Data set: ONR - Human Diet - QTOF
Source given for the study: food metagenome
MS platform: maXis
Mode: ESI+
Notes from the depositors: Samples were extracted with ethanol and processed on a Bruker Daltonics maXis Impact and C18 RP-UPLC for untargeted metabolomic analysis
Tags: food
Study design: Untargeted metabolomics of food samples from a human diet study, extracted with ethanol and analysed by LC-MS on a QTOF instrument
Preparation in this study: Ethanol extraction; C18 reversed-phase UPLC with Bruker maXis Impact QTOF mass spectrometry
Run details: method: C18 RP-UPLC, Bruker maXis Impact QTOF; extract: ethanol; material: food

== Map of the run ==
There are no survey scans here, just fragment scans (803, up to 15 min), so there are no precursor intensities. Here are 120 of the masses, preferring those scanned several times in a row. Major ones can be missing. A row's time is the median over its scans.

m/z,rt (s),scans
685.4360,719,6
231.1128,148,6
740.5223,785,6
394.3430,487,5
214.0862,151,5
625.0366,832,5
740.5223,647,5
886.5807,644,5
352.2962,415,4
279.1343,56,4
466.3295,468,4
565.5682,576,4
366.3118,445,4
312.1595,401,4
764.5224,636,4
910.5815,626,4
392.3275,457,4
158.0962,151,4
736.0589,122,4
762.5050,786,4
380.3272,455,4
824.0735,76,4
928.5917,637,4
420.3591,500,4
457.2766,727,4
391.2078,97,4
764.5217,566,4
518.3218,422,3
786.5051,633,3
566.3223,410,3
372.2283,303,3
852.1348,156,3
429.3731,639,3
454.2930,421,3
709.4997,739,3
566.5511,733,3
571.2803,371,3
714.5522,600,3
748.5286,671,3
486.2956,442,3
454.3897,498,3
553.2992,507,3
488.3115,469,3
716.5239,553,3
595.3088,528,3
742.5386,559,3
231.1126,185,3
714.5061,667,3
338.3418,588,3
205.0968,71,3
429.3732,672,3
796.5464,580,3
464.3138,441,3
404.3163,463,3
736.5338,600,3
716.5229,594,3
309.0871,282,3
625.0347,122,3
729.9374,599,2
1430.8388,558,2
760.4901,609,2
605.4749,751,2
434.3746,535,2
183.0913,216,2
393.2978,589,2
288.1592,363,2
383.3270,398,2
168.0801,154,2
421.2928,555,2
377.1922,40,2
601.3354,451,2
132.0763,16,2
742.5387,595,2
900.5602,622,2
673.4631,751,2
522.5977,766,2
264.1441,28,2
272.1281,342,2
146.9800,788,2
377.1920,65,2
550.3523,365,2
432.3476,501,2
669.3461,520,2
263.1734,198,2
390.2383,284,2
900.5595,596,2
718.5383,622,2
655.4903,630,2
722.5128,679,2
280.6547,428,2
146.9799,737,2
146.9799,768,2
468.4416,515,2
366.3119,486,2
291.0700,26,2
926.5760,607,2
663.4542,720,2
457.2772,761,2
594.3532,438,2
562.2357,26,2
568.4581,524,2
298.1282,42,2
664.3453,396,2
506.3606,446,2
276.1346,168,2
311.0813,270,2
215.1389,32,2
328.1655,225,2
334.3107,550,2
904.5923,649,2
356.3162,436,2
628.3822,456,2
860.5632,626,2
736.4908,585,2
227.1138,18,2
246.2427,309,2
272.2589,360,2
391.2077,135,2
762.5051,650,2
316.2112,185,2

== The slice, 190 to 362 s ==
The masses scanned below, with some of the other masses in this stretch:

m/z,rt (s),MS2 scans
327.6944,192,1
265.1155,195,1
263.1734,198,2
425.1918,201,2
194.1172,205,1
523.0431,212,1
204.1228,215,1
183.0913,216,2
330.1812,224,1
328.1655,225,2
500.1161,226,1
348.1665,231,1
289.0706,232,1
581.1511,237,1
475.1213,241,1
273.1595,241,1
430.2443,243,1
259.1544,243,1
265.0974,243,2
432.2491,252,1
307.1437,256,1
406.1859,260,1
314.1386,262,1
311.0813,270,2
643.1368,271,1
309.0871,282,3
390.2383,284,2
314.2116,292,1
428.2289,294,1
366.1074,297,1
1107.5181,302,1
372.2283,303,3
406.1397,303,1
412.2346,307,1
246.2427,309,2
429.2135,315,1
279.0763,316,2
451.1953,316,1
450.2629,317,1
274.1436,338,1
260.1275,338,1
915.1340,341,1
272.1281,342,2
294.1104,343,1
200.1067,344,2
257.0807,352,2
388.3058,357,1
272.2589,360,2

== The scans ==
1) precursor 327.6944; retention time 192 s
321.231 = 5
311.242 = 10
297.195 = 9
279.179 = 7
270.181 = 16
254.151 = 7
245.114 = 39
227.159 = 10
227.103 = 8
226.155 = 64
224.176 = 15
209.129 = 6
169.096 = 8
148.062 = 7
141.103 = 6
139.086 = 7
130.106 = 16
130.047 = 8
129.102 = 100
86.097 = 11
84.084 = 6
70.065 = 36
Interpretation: Fragments with one fitting formula: 70.065 C4H8N+. Formula: undetermined. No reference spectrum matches.

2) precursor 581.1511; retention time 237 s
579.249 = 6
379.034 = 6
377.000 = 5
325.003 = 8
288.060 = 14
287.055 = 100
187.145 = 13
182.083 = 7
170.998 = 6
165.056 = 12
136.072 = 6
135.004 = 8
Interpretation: Tentatively Cyanidine-3-O-sambubioside, OCC1OC(Oc2cc3c(O)cc(O)cc3[o+]c2-c2ccc(O)c(O)c2)C(OC2OCC(O)C(O)C2O)C(O)C1O or a related isomer (C26H29O15, [M]+). Estimated probability 0.52.
Structure candidates for C26H29O15 [M]+, most likely first: Cyanidine-3-O-sambubioside, OCC1OC(Oc2cc3c(O)cc(O)cc3[o+]c2-c2ccc(O)c(O)c2)C(OC2OCC(O)C(O)C2O)C(O)C1O 0.44; not listed 0.56
Peaks: 287.055 C15H11O6+; 325.003 C9H9O13+

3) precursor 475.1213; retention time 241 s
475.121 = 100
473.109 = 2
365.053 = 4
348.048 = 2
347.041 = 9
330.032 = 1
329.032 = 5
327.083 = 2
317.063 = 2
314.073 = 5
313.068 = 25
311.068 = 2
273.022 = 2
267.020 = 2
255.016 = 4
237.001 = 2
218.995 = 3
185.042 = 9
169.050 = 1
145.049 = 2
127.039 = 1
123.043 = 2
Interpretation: Mass differences fit C6H10O5 to 313.068. Fragments with one fitting formula: 145.049 C6H9O4+, 127.039 C6H7O3+. Formula: undetermined. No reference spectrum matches.

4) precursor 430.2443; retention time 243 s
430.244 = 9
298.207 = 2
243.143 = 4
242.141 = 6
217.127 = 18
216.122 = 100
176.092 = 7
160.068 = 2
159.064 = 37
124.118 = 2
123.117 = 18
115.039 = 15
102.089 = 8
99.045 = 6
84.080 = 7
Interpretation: Likely COC(=O)CCC(=O)OCCN1C(C)(C)CC(OC(=O)CCC(=O)OC)CC1(C)C (C21H35NO8, [M+H]+). Estimated probability 0.78.
Structure candidates for C21H35NO8 [M+H]+, most likely first: COC(=O)CCC(=O)OCCN1C(C)(C)CC(OC(=O)CCC(=O)OC)CC1(C)C 0.78; not listed 0.22
Peaks: 84.080 C5H10N+ tetrahydropyridinium (piperidine type); 115.039 C5H7O3+ from *C(=O)CCC(=O)OC; 123.117 C9H15+; 159.064 C7H11O4+ from *CCOC(=O)CCC(=O)OC; 176.092 C7H14NO4+; 216.122 C10H18NO4+; 430.244 precursor

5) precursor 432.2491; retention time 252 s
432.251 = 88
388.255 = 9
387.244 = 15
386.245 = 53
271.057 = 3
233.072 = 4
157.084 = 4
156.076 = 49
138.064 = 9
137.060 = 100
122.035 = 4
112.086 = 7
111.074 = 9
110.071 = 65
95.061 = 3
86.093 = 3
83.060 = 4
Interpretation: Ion C23H34N3O5+, likely [M+H]+ of C23H33N3O5; structure open. Estimated probability 0.73.
Structure candidates for C23H33N3O5 [M+H]+, most likely first: COc1cc(CCCCCCCCCC(=O)NC(Cc2cnc[nH]2)C(=O)O)ccc1O (in silico) 0.06; O=C(CCCCCCCCCCc1ccc(O)c(O)c1)NC(Cc1cnc[nH]1)C(=O)O (in silico) 0.03; CCCCCC(CC(=O)CCc1ccc(O)c(OC)c1)n1cnc(CC(N)C(=O)O)c1 (in silico) 0.03; not listed 0.88
Peaks: 83.060 C4H7N2+; 110.071 C5H8N3+; 112.086 C5H10N3+; 137.060 C8H9O2+; 156.076 C6H10N3O2+; 432.251 precursor

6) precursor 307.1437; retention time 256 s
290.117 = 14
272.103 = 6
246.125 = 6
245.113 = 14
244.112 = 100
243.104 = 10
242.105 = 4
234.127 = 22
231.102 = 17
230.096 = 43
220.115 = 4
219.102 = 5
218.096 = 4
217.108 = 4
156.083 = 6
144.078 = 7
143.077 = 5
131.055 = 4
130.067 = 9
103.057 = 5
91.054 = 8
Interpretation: Mass differences fit NH3 to 290.117. Tentative formulas, best first: C19H19N2O2+, score 0.82; C11H23N4O4S+, score 0.18. Top candidate: [M+H]+ of C19H18N2O2. Under C19H19N2O2+: peaks explained: 290.117 C19H16NO2+, 244.112 C18H14N+, 234.127 C17H16N+, 230.096 C17H12N+, 218.096 C16H12N+, 91.054 C7H7+. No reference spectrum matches.

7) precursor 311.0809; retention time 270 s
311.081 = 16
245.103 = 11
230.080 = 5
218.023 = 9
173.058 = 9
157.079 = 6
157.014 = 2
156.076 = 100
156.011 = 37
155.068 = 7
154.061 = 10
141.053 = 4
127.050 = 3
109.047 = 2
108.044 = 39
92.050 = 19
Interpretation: Likely Sulfadimethoxine, COc1cc(NS(=O)(=O)c2ccc(N)cc2)nc(OC)n1 (C12H14N4O4S, [M+H]+). Estimated probability 0.79.
Structure candidates for C12H14N4O4S [M+H]+, most likely first: Sulfadimethoxine, COc1cc(NS(=O)(=O)c2ccc(N)cc2)nc(OC)n1 0.79; sulphamoprine, COc1cc(OC)nc(NS(=O)(=O)c2ccc(N)cc2)n1 0.09; Sulfadoxine, COc1ncnc(NS(=O)(=O)c2ccc(N)cc2)c1OC 0.05; not listed 0.07
Peaks: 92.050 C6H6N+ from *c1ccc(N)cc1; 108.044 C6H6NO+; 154.061 C6H8N3O2+ from *Nc1cc(OC)nc(OC)n1; 156.011 C6H6NO2S+ from *S(=O)(=O)c1ccc(N)cc1; 156.076 C6H10N3O2+ from *Nc1cc(OC)nc(OC)n1; 218.023 C6H8N3O4S+ from *S(=O)(=O)Nc1cc(OC)nc(OC)n1; 245.103 C12H13N4O2+ (loss of H2O2S); 311.081 precursor

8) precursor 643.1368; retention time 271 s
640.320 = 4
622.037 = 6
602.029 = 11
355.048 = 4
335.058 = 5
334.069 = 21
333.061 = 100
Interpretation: Appears at about the same time as scan 7, and together they fit one molecule, C12H14N4O4S, as [M+H]+ there and [2M+Na]+ here. That would make the ion C24H28N8NaO8S2+.

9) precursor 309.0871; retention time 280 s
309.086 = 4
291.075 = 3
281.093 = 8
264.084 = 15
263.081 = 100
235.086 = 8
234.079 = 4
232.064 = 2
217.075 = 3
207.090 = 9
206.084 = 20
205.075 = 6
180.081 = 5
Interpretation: Likely Flazin, O=C(O)c1cc2c([nH]c3ccccc32)c(-c2ccc(CO)o2)n1 (C17H12N2O4, [M+H]+). Estimated probability 0.81.
Structure candidates for C17H12N2O4 [M+H]+, most likely first: Flazin, O=C(O)c1cc2c([nH]c3ccccc32)c(-c2ccc(CO)o2)n1 0.81; not listed 0.19
Peaks: 180.081 C13H10N+; 205.075 C14H9N2+; 206.084 C14H10N2+•; 235.086 C15H11N2O+ (loss of C2H2O3); 263.081 C16H11N2O2+ (loss of CH2O2); 281.093 C16H13N2O3+ (loss of CO); 309.086 precursor

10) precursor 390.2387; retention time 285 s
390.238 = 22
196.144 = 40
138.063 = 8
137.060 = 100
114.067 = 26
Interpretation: Tentative formulas, best first: C21H32N3O4+, score 0.73. Top candidate: [M+H]+ of C21H31N3O4. Under C21H32N3O4+: fragments: 196.144 C10H18N3O+, 137.060 C8H9O2+, 114.067 C4H8N3O+. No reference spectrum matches.

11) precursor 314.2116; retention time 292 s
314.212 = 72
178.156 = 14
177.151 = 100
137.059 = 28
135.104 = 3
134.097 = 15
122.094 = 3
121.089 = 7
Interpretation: Best ion formula, uncertain: C20H28NO2+. Estimated probability 0.68.
Peaks: 134.097 C9H12N+; 137.059 C8H9O2+; 177.151 C12H19N+•; 314.212 precursor

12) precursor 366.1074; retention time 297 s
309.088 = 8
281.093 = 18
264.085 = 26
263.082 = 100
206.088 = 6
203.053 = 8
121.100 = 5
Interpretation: Ion C19H16N3O5+, likely [M+H]+ of C19H15N3O5; structure open.

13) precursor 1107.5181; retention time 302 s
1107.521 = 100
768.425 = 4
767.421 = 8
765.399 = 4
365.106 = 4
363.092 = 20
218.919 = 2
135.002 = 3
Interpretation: Tentatively Capsianoside ii, C=CC(C)(CCC=C(C)CCC=C(C)CCC=C(C)COC1OC(C)C(O)C(OC2OC(COC3OC(C)C(O)C(O)C3O)C(O)C(O)C2O)C1O)OC1OC(CO)C(O)C(O)C1OC1OC(CO)C(O)C(O)C1O or a related isomer (C50H84O25, [M+Na]+). Estimated probability 0.62.
Peaks: 363.092 C14H19O11+; 365.106 C14H21O11+; 765.399 C38H62NaO14+; 767.421 C40H63O14+; 1107.521 precursor

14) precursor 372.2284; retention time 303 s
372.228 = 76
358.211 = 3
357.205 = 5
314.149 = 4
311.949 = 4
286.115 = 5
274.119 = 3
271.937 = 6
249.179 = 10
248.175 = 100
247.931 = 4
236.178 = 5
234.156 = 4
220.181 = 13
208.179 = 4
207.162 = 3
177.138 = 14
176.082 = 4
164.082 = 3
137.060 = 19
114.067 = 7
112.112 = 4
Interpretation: Ion C21H30N3O3+, likely [M+H]+ of C21H29N3O3; structure open. This scan alone may not settle the call. Estimated probability 0.79.
Peaks: 137.060 C8H9O2+; 176.082 C9H10N3O+; 177.138 C11H17N2+; 220.181 C13H22N3+; 248.175 C14H22N3O+; 372.228 precursor

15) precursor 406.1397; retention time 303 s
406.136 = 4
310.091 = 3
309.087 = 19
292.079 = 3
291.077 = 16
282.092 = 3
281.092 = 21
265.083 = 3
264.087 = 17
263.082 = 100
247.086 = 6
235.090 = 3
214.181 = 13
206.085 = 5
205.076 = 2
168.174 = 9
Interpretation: Ion C22H20N3O5+, likely [M+H]+ of C22H19N3O5; structure open.

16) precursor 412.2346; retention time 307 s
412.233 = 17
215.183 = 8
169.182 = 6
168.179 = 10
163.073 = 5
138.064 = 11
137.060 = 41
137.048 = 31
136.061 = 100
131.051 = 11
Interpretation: Tentatively CCCCCC(CC(=O)CCc1ccc(O)c(OC)c1)n1cnc2c(N)ncnc21 (C22H29N5O3, [M+H]+). Estimated probability 0.62. Likely class: Imidazopyrimidines.
Structure candidates for C22H29N5O3 [M+H]+, most likely first: CCCCCC(CC(=O)CCc1ccc(O)c(OC)c1)n1cnc2c(N)ncnc21 0.62; not listed 0.38
Peaks: 136.061 C5H6N5+; 137.048 C7H7NO2+•; 137.060 C8H9O2+; 412.233 precursor

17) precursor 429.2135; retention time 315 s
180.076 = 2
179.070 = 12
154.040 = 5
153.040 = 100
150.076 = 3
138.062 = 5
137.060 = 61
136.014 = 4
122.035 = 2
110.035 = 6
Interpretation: Tentative formulas, best first: C22H29N4O5+, score 0.78. Top candidate: [M+H]+ of C22H28N4O5. Under C22H29N4O5+: peaks explained: 179.070 C10H11O3+, 153.040 C5H5N4O2+, 137.060 C8H9O2+, 110.035 C4H4N3O+. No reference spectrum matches.

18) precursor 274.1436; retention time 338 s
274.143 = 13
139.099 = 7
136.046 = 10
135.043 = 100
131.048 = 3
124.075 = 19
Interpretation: Likely Piperamide-C5:1, O=C(C=CCCc1ccc2c(c1)OCO2)N1CCCC1 (C16H19NO3, [M+H]+). Estimated probability 0.71.
Structure candidates for C16H19NO3 [M+H]+, most likely first: Piperamide-C5:1, O=C(C=CCCc1ccc2c(c1)OCO2)N1CCCC1 0.71; not listed 0.29
Peaks: 124.075 C7H10NO+ from *C=CC(=O)N1CCCC1; 135.043 C8H7O2+ methylenedioxybenzyl or methoxybenzoyl; 274.143 precursor

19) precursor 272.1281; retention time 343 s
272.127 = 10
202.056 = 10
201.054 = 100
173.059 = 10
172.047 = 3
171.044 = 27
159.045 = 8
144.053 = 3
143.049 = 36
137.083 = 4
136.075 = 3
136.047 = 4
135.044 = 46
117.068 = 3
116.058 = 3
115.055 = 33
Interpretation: Putatively Piperyline (C16H17NO3, [M+H]+): O=C(C=CC=Cc1ccc2c(c1)OCO2)N1CCCC1.
Peaks: 115.055 C9H7+; 135.044 C8H7O2+; 136.075 C8H10NO+; 143.049 C10H7O+; 171.044 C11H7O2+; 173.059 C11H9O2+ from *C=CC=Cc1ccc2c(c1)OCO2; 201.054 C12H9O3+ from *C(=O)C=CC=Cc1ccc2c(c1)OCO2; 272.127 precursor

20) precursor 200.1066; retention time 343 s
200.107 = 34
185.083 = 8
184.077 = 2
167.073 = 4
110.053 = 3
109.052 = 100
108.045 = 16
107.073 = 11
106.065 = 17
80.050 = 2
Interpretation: Tentatively 3-(4-methylanilino)phenol, Cc1ccc(Nc2cccc(O)c2)cc1 or a related isomer (C13H13NO, [M+H]+). Estimated probability 0.50.
Peaks: 106.065 C7H8N+ (loss of C6H6O); 107.073 C7H9N+•; 108.045 C6H6NO+ (loss of C7H8); 109.052 C6H7NO+•; 200.107 precursor

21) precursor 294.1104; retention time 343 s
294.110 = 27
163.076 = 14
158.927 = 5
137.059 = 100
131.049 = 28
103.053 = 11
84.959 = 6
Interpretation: Appears at about the same time as scan 19, and the two masses fit one molecule, C16H17NO3, as [M+H]+ there and [M+Na]+ here. Likely Piperyline, O=C(C=CC=Cc1ccc2c(c1)OCO2)N1CCCC1 (C16H17NO3, [M+Na]+). Estimated probability 0.85. Likely class: Benzodioxoles. This ion alone may not settle the call.
Peaks: 131.049 C9H7O+; 137.059 C8H9O2+; 294.110 precursor

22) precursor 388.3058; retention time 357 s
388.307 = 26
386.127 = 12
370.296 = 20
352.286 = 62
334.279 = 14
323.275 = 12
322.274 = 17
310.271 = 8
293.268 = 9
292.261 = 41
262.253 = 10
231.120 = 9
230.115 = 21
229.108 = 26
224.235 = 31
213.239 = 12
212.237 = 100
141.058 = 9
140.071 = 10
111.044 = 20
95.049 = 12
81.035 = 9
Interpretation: Ion C21H42NO5+, likely [M+H]+ of C21H41NO5; structure open.

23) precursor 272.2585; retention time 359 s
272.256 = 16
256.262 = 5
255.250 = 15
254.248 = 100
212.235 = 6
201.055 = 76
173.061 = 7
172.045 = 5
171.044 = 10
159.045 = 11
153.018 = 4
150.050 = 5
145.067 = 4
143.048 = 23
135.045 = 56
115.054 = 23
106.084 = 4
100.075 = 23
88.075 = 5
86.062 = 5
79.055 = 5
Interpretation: Ion formula C16H34NO2+; adduct and structure open. This scan alone may not settle the call.

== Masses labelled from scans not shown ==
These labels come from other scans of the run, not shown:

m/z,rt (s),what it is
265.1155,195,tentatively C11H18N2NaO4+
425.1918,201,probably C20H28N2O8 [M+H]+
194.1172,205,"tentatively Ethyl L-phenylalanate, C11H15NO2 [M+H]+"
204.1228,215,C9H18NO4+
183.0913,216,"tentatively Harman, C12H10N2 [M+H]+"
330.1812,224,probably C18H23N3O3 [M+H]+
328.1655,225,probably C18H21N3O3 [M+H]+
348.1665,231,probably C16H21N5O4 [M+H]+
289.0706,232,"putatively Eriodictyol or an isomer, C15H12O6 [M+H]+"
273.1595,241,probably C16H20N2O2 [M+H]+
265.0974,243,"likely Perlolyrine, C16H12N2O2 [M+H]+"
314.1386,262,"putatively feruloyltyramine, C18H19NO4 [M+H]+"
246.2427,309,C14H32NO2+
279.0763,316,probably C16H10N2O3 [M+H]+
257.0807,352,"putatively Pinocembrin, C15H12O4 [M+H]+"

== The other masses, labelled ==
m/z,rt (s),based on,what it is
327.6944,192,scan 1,no label
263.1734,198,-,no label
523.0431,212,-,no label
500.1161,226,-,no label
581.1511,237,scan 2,"tentatively Cyanidine-3-O-sambubioside or an isomer, C26H29O15 [M]+"
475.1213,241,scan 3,no label
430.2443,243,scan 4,"likely COC(=O)CCC(=O)OCCN1C(C)(C)CC(OC(=O)CCC(=O)OC)CC1(C)C, C21H35NO8 [M+H]+, usually a lab contaminant"
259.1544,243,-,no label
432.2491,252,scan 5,probably C23H33N3O5 [M+H]+
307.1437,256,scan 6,no label
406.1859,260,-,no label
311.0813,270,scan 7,"likely Sulfadimethoxine, C12H14N4O4S [M+H]+, often an added standard"
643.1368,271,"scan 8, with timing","probably [2M+Na]+ of the molecule that gives 311.0813 (likely Sulfadimethoxine), often an added standard"
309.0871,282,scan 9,"likely Flazin, C17H12N2O4 [M+H]+"
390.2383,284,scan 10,no label
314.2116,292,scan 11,tentatively C20H28NO2+
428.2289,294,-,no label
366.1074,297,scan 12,probably C19H15N3O5 [M+H]+
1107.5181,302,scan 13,"tentatively Capsianoside ii or an isomer, C50H84O25 [M+Na]+"
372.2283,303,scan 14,probably C21H29N3O3 [M+H]+
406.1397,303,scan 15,probably C22H19N3O5 [M+H]+
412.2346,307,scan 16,"tentatively CCCCCC(CC(=O)CCc1ccc(O)c(OC)c1)n1cnc2c(N)ncnc21, C22H29N5O3 [M+H]+"
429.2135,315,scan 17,no label
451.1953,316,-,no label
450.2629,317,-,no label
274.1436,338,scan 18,"likely Piperamide-C5:1, C16H19NO3 [M+H]+"
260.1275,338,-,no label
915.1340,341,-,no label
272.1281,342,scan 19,"putatively Piperyline, C16H17NO3 [M+H]+"
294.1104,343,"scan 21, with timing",probably [M+Na]+ of the molecule that gives 272.1281 (putatively Piperyline)
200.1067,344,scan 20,"tentatively 3-(4-methylanilino)phenol or an isomer, C13H13NO [M+H]+"
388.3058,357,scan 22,probably C21H41NO5 [M+H]+
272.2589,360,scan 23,probably C16H34NO2+

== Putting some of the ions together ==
- At 270 s, 2 masses probably come from one molecule, likely Sulfadimethoxine (C12H14N4O4S), often an added standard: 311.0813 [M+H]+ and 643.1368 [2M+Na]+.
- At 342 s, 2 masses probably come from one molecule, putatively Piperyline (C16H17NO3): 272.1281 [M+H]+ and 294.1104 [M+Na]+.